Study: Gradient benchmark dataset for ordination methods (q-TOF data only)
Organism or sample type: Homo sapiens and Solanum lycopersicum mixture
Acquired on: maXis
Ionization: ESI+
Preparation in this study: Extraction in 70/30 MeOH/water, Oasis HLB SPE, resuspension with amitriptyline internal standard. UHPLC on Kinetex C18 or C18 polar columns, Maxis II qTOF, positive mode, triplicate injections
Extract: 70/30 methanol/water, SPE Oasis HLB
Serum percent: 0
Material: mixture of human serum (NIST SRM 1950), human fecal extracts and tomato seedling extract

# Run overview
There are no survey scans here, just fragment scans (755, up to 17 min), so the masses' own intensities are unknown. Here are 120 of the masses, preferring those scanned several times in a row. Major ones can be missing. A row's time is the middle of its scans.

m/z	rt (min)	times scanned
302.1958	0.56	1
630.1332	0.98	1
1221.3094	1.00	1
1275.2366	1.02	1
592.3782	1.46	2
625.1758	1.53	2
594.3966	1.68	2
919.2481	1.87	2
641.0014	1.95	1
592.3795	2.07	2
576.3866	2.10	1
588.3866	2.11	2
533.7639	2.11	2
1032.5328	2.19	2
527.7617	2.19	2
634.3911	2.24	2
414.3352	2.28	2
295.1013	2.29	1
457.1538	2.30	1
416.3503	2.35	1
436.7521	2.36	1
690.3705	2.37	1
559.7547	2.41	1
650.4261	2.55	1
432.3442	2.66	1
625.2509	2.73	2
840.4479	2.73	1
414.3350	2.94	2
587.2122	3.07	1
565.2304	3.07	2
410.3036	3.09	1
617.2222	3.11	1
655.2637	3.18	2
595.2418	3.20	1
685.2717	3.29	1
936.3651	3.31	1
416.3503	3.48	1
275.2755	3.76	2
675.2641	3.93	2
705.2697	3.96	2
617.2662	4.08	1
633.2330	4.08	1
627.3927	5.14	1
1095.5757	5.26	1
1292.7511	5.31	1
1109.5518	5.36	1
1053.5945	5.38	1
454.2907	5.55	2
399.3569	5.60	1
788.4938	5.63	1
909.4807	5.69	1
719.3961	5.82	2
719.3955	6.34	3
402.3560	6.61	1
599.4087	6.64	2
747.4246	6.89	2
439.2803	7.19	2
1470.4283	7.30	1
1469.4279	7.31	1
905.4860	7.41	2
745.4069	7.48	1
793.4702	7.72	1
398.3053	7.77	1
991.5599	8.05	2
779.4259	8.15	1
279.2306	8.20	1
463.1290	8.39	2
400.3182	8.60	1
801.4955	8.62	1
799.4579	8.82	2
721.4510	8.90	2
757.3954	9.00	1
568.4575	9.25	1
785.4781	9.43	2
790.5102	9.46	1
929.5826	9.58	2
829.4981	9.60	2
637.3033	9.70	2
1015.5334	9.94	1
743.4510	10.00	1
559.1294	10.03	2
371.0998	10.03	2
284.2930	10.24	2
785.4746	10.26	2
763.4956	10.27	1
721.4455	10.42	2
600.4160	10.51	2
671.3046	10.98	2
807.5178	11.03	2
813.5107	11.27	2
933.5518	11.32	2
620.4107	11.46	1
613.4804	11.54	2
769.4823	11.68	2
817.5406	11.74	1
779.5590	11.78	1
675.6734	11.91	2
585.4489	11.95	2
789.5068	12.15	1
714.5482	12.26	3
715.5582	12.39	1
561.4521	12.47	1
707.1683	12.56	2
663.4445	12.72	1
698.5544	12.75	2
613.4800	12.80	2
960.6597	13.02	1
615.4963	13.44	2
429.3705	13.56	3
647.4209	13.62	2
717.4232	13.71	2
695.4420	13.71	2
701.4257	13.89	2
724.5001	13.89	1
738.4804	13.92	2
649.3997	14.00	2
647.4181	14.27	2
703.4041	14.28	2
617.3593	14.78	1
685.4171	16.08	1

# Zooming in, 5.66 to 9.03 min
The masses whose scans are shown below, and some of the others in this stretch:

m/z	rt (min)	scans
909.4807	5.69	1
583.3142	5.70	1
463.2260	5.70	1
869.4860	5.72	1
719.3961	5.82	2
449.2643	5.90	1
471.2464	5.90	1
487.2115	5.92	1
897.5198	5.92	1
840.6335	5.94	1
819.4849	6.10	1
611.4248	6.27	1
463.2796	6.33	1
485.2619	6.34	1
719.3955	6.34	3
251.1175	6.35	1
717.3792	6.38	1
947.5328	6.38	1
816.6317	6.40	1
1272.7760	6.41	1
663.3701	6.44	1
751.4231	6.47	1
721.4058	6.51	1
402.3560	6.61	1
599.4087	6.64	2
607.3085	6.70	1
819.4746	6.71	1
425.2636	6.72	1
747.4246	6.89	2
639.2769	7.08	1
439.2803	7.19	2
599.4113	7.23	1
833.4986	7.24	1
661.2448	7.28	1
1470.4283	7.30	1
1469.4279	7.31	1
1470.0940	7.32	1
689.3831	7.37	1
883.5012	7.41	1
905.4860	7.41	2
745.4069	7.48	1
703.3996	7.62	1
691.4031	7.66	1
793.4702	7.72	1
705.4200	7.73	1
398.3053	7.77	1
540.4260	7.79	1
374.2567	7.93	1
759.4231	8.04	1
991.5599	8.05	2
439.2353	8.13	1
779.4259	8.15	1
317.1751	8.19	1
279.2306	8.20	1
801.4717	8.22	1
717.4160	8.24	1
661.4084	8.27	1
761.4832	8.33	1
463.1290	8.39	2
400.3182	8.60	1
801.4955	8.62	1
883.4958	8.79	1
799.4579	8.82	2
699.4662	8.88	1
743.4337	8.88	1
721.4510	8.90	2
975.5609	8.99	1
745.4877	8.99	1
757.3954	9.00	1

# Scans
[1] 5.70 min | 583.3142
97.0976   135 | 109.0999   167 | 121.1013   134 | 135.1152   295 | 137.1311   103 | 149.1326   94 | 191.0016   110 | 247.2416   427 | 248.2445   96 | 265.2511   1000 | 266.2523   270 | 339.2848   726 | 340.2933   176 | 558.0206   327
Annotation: Unknown.

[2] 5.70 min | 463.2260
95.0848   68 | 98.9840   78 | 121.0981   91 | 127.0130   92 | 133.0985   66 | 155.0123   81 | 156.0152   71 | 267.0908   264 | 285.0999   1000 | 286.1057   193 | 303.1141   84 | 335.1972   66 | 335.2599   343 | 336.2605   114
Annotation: Low-mass fragments fit 95.0848 C7H11+.

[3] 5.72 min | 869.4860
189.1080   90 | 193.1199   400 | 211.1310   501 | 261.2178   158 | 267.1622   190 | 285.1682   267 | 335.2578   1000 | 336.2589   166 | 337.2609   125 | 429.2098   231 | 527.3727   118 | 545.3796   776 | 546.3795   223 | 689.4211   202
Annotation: Precursor loses C6H12O6 to 689.4211, C12H20O10 to 545.3796.

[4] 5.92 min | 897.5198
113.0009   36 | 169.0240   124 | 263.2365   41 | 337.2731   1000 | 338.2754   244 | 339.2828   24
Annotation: Tentative composition C44H83O14P2+.

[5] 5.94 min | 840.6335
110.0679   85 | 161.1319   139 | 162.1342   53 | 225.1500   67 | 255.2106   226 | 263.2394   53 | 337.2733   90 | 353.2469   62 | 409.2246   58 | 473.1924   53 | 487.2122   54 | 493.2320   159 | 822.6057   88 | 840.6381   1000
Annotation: Low-mass fragments fit 161.1319 C12H17+.

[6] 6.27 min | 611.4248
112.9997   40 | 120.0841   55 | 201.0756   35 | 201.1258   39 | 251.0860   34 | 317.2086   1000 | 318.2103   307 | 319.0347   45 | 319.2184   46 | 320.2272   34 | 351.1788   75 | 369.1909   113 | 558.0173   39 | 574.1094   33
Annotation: Tentative composition C36H60NaO6+. Estimated probability 0.72.
Peaks:
351.1788: C19H27O6+
317.2086: C20H29O3+

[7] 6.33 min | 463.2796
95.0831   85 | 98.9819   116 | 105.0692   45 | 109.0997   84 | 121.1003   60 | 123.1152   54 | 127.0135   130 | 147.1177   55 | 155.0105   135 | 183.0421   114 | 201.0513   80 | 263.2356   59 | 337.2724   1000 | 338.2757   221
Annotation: [M+H]+ of C23H43O7P; a weak lead is CCCCCC=CCC=CCCCCCCCC(=O)OCC(O)COP(=O)(O)OCC or something close to it. Estimated probability 0.53. Likely class: Glycerophospholipids.
Chance of each structure for C23H43O7P [M+H]+:
CCCCCC=CCC=CCCCCCCCC(=O)OCC(O)COP(=O)(O)OCC (0.24)
CCCCCC=CCC=CCCCCCCCC(=O)OC(CO)COP(=O)(O)OCC (in silico) (0.05)
something else (0.71)
Peaks:
337.2724: C21H37O3+ (C2H7O4P lost)
263.2356: C18H31O+
201.0513: C5H14O6P+
183.0421: C12H7O2+
155.0105: C3H8O5P+
123.1152: C9H15+
121.1003: C9H13+
109.0997: C8H13+
105.0692: C8H9+

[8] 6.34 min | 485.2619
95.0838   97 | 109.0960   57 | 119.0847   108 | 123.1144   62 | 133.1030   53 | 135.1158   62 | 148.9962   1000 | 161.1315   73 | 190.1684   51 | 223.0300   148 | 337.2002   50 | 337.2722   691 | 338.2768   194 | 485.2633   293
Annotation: Comes out with scan 7, and the two masses fit one molecule, C23H43O7P, as [M+H]+ there and [M+Na]+ here. [M+Na]+ of C23H43O7P; a weak lead is CCCCCC=CCC=CCCCCCCCC(=O)OCC(O)COP(=O)(O)OCC or something close to it. Estimated probability 0.52. Likely class: Glycerophospholipids.
Chance of each structure for C23H43O7P [M+Na]+:
CCCCCC=CCC=CCCCCCCCC(=O)OCC(O)COP(=O)(O)OCC (0.18)
CCCCCC=CCC=CCCCCCCCC(=O)OCC(O)COP(=O)(OC)OC (in silico) (0.07)
something else (0.75)
Peaks:
485.2633: C23H43NaO7P+ (precursor)
337.2722: C21H37O3+ (C2H6NaO4P lost)
161.1315: C12H17+
148.9962: C2H7NaO4P+
135.1158: C10H15+
119.0847: C9H11+

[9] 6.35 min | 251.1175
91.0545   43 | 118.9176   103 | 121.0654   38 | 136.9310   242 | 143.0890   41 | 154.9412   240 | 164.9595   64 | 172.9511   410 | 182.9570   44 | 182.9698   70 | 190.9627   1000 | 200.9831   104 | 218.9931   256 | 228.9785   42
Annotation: Reads as inorganic or metal-containing ion. Estimated probability 0.80.

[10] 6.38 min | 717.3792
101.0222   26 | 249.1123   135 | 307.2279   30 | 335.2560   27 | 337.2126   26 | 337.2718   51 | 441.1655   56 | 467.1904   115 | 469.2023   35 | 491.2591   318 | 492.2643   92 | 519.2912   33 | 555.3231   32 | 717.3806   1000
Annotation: Low-mass fragments fit 101.0222 C4H5O3+.

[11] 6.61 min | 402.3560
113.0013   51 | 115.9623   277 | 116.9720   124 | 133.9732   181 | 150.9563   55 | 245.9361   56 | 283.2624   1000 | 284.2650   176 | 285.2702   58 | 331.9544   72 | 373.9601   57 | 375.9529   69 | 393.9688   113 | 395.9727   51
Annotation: Tentative composition C23H48NO4+. The call may need more than this one scan. Estimated probability 0.53.
Chance of each structure for C23H48NO4 [M]+:
2-hexadecanoyloxyethyl-bis(2-hydroxyethyl)-methylazanium, CCCCCCCCCCCCCCCC(=O)OCC[N+](C)(CCO)CCO (0.30)
something else (0.70)
Peaks:
283.2624: C18H35O2+ (C5H13NO2 lost)

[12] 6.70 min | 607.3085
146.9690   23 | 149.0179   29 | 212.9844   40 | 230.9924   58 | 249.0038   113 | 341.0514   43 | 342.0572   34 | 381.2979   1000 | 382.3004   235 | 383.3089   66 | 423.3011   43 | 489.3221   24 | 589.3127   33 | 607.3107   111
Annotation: Likely the lipid SQMG 18:0 (C27H52O11S, [M+Na]+). Estimated probability 0.89.
Peaks:
607.3107: C27H52NaO11S+ (precursor)
381.2979: C23H41O4+
341.0514: C11H17O10S+
230.9924: C6H8NaO6S+

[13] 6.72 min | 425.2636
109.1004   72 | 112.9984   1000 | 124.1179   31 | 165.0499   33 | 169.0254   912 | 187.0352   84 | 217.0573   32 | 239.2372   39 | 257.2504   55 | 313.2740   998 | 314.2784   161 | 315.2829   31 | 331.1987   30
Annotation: [M+H]+ of C20H41O7P; a weak lead is CCCCCCCCCCCCCCCC(=O)OCC(O)COP(=O)(O)OC or something close to it. Estimated probability 0.52. Likely class: Glycerophospholipids.
Chance of each structure for C20H41O7P [M+H]+:
CCCCCCCCCCCCCCCC(=O)OCC(O)COP(=O)(O)OC (0.37)
CCCCCCCCCCCCCCCC(=O)OC(CO)COP(=O)(O)OC (in silico) (0.05)
something else (0.58)
Peaks:
187.0352: C4H12O6P+
169.0254: C4H10O5P+
112.9984: CH6O4P+
109.1004: C8H13+

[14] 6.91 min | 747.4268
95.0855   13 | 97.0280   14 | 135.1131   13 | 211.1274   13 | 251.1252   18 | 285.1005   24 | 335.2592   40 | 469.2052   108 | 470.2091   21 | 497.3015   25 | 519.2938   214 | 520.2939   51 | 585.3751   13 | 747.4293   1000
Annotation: Low-mass fragments fit 97.0280 C5H5O2+, 95.0855 C7H11+.

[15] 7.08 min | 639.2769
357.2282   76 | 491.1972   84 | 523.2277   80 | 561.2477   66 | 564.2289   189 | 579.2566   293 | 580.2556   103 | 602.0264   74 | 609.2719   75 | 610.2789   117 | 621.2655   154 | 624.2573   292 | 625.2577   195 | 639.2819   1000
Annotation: Precursor loses H2O to 621.2655, C2H4O2 to 579.2566.

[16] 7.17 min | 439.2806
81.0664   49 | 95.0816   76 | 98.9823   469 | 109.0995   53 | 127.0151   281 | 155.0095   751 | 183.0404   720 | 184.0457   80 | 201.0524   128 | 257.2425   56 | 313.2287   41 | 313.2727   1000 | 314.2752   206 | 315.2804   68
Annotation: [M+H]+ of C21H43O7P; a weak lead is CCCCCCCCCCCCCCCC(=O)OCC(O)COP(=O)(O)OCC or something close to it. Estimated probability 0.53. Likely class: Glycerophospholipids.
Chance of each structure for C21H43O7P [M+H]+:
CCCCCCCCCCCCCCCC(=O)OCC(O)COP(=O)(O)OCC (0.40)
CCCCCCCCCCCCCCCC(=O)OCC(O)COP(=O)(OC)OC (0.07)
something else (0.53)
Peaks:
313.2727: C19H37O3+ (C2H7O4P lost)
183.0404: C5H12O5P+
155.0095: C3H8O5P+
127.0151: C2H8O4P+

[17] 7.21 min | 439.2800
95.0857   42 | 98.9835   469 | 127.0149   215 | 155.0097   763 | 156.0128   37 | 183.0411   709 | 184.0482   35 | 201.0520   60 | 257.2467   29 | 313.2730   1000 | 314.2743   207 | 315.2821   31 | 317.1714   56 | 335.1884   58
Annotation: Composition C21H44O7P+; not identified further. Estimated probability 1.00. Likely class: Glycerophospholipids.
Peaks:
317.1714: C12H30O7P+ (C9H14 lost)
201.0520: C5H14O6P+
183.0411: C5H12O5P+
155.0097: C3H8O5P+
127.0149: C2H8O4P+
98.9835: H4O4P+
95.0857: C7H11+

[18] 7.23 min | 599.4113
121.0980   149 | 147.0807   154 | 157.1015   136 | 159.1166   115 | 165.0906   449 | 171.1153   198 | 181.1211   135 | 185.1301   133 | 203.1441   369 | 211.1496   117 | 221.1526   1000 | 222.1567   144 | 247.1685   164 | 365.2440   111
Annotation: Low-mass fragments fit 171.1153 C13H15+, 165.0906 C10H13O2+.

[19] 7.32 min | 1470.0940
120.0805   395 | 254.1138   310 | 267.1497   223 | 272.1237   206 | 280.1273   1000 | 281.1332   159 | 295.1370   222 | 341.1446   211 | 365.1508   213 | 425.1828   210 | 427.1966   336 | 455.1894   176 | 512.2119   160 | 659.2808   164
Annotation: Low-mass fragments fit 120.0805 C8H10N+. Often a marker: 120.0805 (phenylalanine immonium); isomers are possible.

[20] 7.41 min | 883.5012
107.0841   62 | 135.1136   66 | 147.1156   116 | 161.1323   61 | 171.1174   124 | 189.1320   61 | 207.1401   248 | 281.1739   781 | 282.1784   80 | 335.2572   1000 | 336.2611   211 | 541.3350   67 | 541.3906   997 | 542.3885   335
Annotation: C46H75O16+; most likely C46H74O16 as [M+H]+. No structure assigned. Estimated probability 0.83.
Peaks:
541.3906: C27H57O10+
541.3350: C29H49O9+
335.2572: C21H35O3+
281.1739: C16H25O4+
161.1323: C12H17+
147.1156: C11H15+
107.0841: C8H11+

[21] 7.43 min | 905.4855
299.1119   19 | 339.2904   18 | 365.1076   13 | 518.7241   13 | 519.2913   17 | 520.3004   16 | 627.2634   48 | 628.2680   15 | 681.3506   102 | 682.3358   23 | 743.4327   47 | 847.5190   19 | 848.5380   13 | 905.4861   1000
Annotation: Appears at about the same time as scan 20, and together they fit one molecule, C46H74O16, as [M+H]+ there and [M+Na]+ here. So this ion is probably C46H74NaO16+.

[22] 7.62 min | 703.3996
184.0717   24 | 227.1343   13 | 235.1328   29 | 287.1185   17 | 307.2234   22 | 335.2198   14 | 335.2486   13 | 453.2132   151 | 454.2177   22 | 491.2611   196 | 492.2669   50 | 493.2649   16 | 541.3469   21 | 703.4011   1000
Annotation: Precursor loses C6H10O5 to 541.3469.

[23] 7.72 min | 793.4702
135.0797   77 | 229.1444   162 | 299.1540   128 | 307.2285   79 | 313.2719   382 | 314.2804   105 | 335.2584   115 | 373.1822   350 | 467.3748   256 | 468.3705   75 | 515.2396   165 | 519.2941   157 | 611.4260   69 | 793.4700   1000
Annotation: Low-mass fragments fit 135.0797 C9H11O+.

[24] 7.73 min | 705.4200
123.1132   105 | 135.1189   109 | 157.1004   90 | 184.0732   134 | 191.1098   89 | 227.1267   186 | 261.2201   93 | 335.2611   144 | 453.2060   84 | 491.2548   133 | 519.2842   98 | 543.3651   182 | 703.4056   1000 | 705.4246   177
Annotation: Low-mass fragments fit 157.1004 C12H13+.

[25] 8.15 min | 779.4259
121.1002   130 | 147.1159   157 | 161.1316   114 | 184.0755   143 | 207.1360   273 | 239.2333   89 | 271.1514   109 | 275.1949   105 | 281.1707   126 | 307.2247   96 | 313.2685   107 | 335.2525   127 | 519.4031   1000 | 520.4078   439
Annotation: Low-mass fragments fit 161.1316 C12H17+, 147.1159 C11H15+, 121.1002 C9H13+.

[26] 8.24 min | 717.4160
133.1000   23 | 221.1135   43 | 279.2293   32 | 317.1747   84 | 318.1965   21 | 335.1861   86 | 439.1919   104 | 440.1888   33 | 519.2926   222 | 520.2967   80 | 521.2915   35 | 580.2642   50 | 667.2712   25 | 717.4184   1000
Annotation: Low-mass fragments fit 133.1000 C10H13+.

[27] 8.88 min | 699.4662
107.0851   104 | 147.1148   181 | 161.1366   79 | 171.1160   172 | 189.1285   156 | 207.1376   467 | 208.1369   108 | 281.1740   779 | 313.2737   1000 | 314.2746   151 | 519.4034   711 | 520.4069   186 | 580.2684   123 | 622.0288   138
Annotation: Precursor loses C6H12O6 to 519.4034. Low-mass fragments fit 171.1160 C13H15+, 107.0851 C8H11+.

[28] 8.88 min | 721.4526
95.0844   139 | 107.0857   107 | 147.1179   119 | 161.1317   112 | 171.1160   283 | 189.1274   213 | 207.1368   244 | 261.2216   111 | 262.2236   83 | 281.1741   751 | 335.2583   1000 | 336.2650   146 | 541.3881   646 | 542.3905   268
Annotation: Precursor loses C6H12O6 to 541.3881. Low-mass fragments fit 171.1160 C13H15+, 161.1317 C12H17+.

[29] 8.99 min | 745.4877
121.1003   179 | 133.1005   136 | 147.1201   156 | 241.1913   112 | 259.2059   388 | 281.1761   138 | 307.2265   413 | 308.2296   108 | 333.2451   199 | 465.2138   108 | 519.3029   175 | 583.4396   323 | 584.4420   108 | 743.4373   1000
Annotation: Low-mass fragments fit 133.1005 C10H13+, 121.1003 C9H13+.

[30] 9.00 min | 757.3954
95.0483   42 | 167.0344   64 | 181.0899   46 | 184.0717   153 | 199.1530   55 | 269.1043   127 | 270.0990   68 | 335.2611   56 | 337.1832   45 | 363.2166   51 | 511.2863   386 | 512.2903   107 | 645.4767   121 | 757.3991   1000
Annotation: Low-mass fragments fit 95.0483 C6H7O+.

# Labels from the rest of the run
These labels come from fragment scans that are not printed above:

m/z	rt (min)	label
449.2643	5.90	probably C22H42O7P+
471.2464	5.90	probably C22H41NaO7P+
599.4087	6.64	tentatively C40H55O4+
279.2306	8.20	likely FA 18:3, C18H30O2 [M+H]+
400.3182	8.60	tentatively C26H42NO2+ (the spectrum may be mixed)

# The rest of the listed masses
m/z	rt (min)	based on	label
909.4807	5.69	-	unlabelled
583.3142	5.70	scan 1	unlabelled
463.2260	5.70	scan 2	unlabelled
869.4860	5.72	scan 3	unlabelled
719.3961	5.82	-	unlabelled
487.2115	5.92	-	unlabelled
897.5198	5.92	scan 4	tentatively C44H83O14P2+
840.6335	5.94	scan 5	unlabelled
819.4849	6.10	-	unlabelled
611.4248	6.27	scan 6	tentatively C36H60NaO6+
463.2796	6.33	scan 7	tentatively CCCCCC=CCC=CCCCCCCCC(=O)OCC(O)COP(=O)(O)OCC or an isomer, C23H43O7P [M+H]+
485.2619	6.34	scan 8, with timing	probably [M+Na]+ of the molecule that gives 463.2796 (tentatively CCCCCC=CCC=CCCCCCCCC(=O)OCC(O)COP(=O)(O)OCC or an isomer)
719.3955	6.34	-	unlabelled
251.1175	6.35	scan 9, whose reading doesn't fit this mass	unlabelled
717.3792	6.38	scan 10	unlabelled
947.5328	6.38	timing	probably [2M+Na]+ of the molecule that gives 463.2796 (tentatively CCCCCC=CCC=CCCCCCCCC(=O)OCC(O)COP(=O)(O)OCC or an isomer)
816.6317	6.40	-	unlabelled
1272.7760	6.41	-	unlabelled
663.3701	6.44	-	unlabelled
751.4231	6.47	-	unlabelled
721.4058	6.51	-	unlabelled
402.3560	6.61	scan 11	tentatively C23H48NO4+
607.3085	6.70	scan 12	likely SQMG 18:0, C27H52O11S [M+Na]+
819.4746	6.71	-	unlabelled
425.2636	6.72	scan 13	tentatively CCCCCCCCCCCCCCCC(=O)OCC(O)COP(=O)(O)OC or an isomer, C20H41O7P [M+H]+
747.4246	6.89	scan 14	unlabelled
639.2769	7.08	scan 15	unlabelled
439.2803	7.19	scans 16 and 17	tentatively CCCCCCCCCCCCCCCC(=O)OCC(O)COP(=O)(O)OCC or an isomer, C21H43O7P [M+H]+
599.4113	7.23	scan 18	unlabelled
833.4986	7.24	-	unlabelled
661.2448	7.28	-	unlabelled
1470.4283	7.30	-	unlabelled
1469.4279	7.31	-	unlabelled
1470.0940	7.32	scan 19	unlabelled
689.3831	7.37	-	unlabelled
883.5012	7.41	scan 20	probably C46H74O16 [M+H]+
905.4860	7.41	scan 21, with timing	probably [M+Na]+ of the molecule that gives 883.5012 (C46H74O16)
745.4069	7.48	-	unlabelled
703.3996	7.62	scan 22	unlabelled
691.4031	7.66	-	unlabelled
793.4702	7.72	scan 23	unlabelled
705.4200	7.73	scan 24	unlabelled
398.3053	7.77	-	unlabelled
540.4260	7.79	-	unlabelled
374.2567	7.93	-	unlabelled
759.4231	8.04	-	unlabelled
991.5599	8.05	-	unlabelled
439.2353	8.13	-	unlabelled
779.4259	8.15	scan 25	unlabelled
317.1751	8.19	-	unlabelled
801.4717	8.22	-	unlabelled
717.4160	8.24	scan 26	unlabelled
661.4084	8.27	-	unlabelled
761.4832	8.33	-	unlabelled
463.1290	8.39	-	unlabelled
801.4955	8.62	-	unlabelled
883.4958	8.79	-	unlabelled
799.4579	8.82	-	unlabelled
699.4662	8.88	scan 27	unlabelled
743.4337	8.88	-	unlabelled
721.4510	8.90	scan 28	unlabelled
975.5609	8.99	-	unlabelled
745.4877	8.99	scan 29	unlabelled
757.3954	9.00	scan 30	unlabelled

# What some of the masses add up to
- At 6.33 min, 3 masses probably come from one molecule, tentatively CCCCCC=CCC=CCCCCCCCC(=O)OCC(O)COP(=O)(O)OCC or an isomer (C23H43O7P): 463.2796 [M+H]+, 485.2619 [M+Na]+ and 947.5328 [2M+Na]+.
- At 7.41 min, 2 masses probably come from one molecule, C46H74O16: 883.5012 [M+H]+ and 905.4860 [M+Na]+.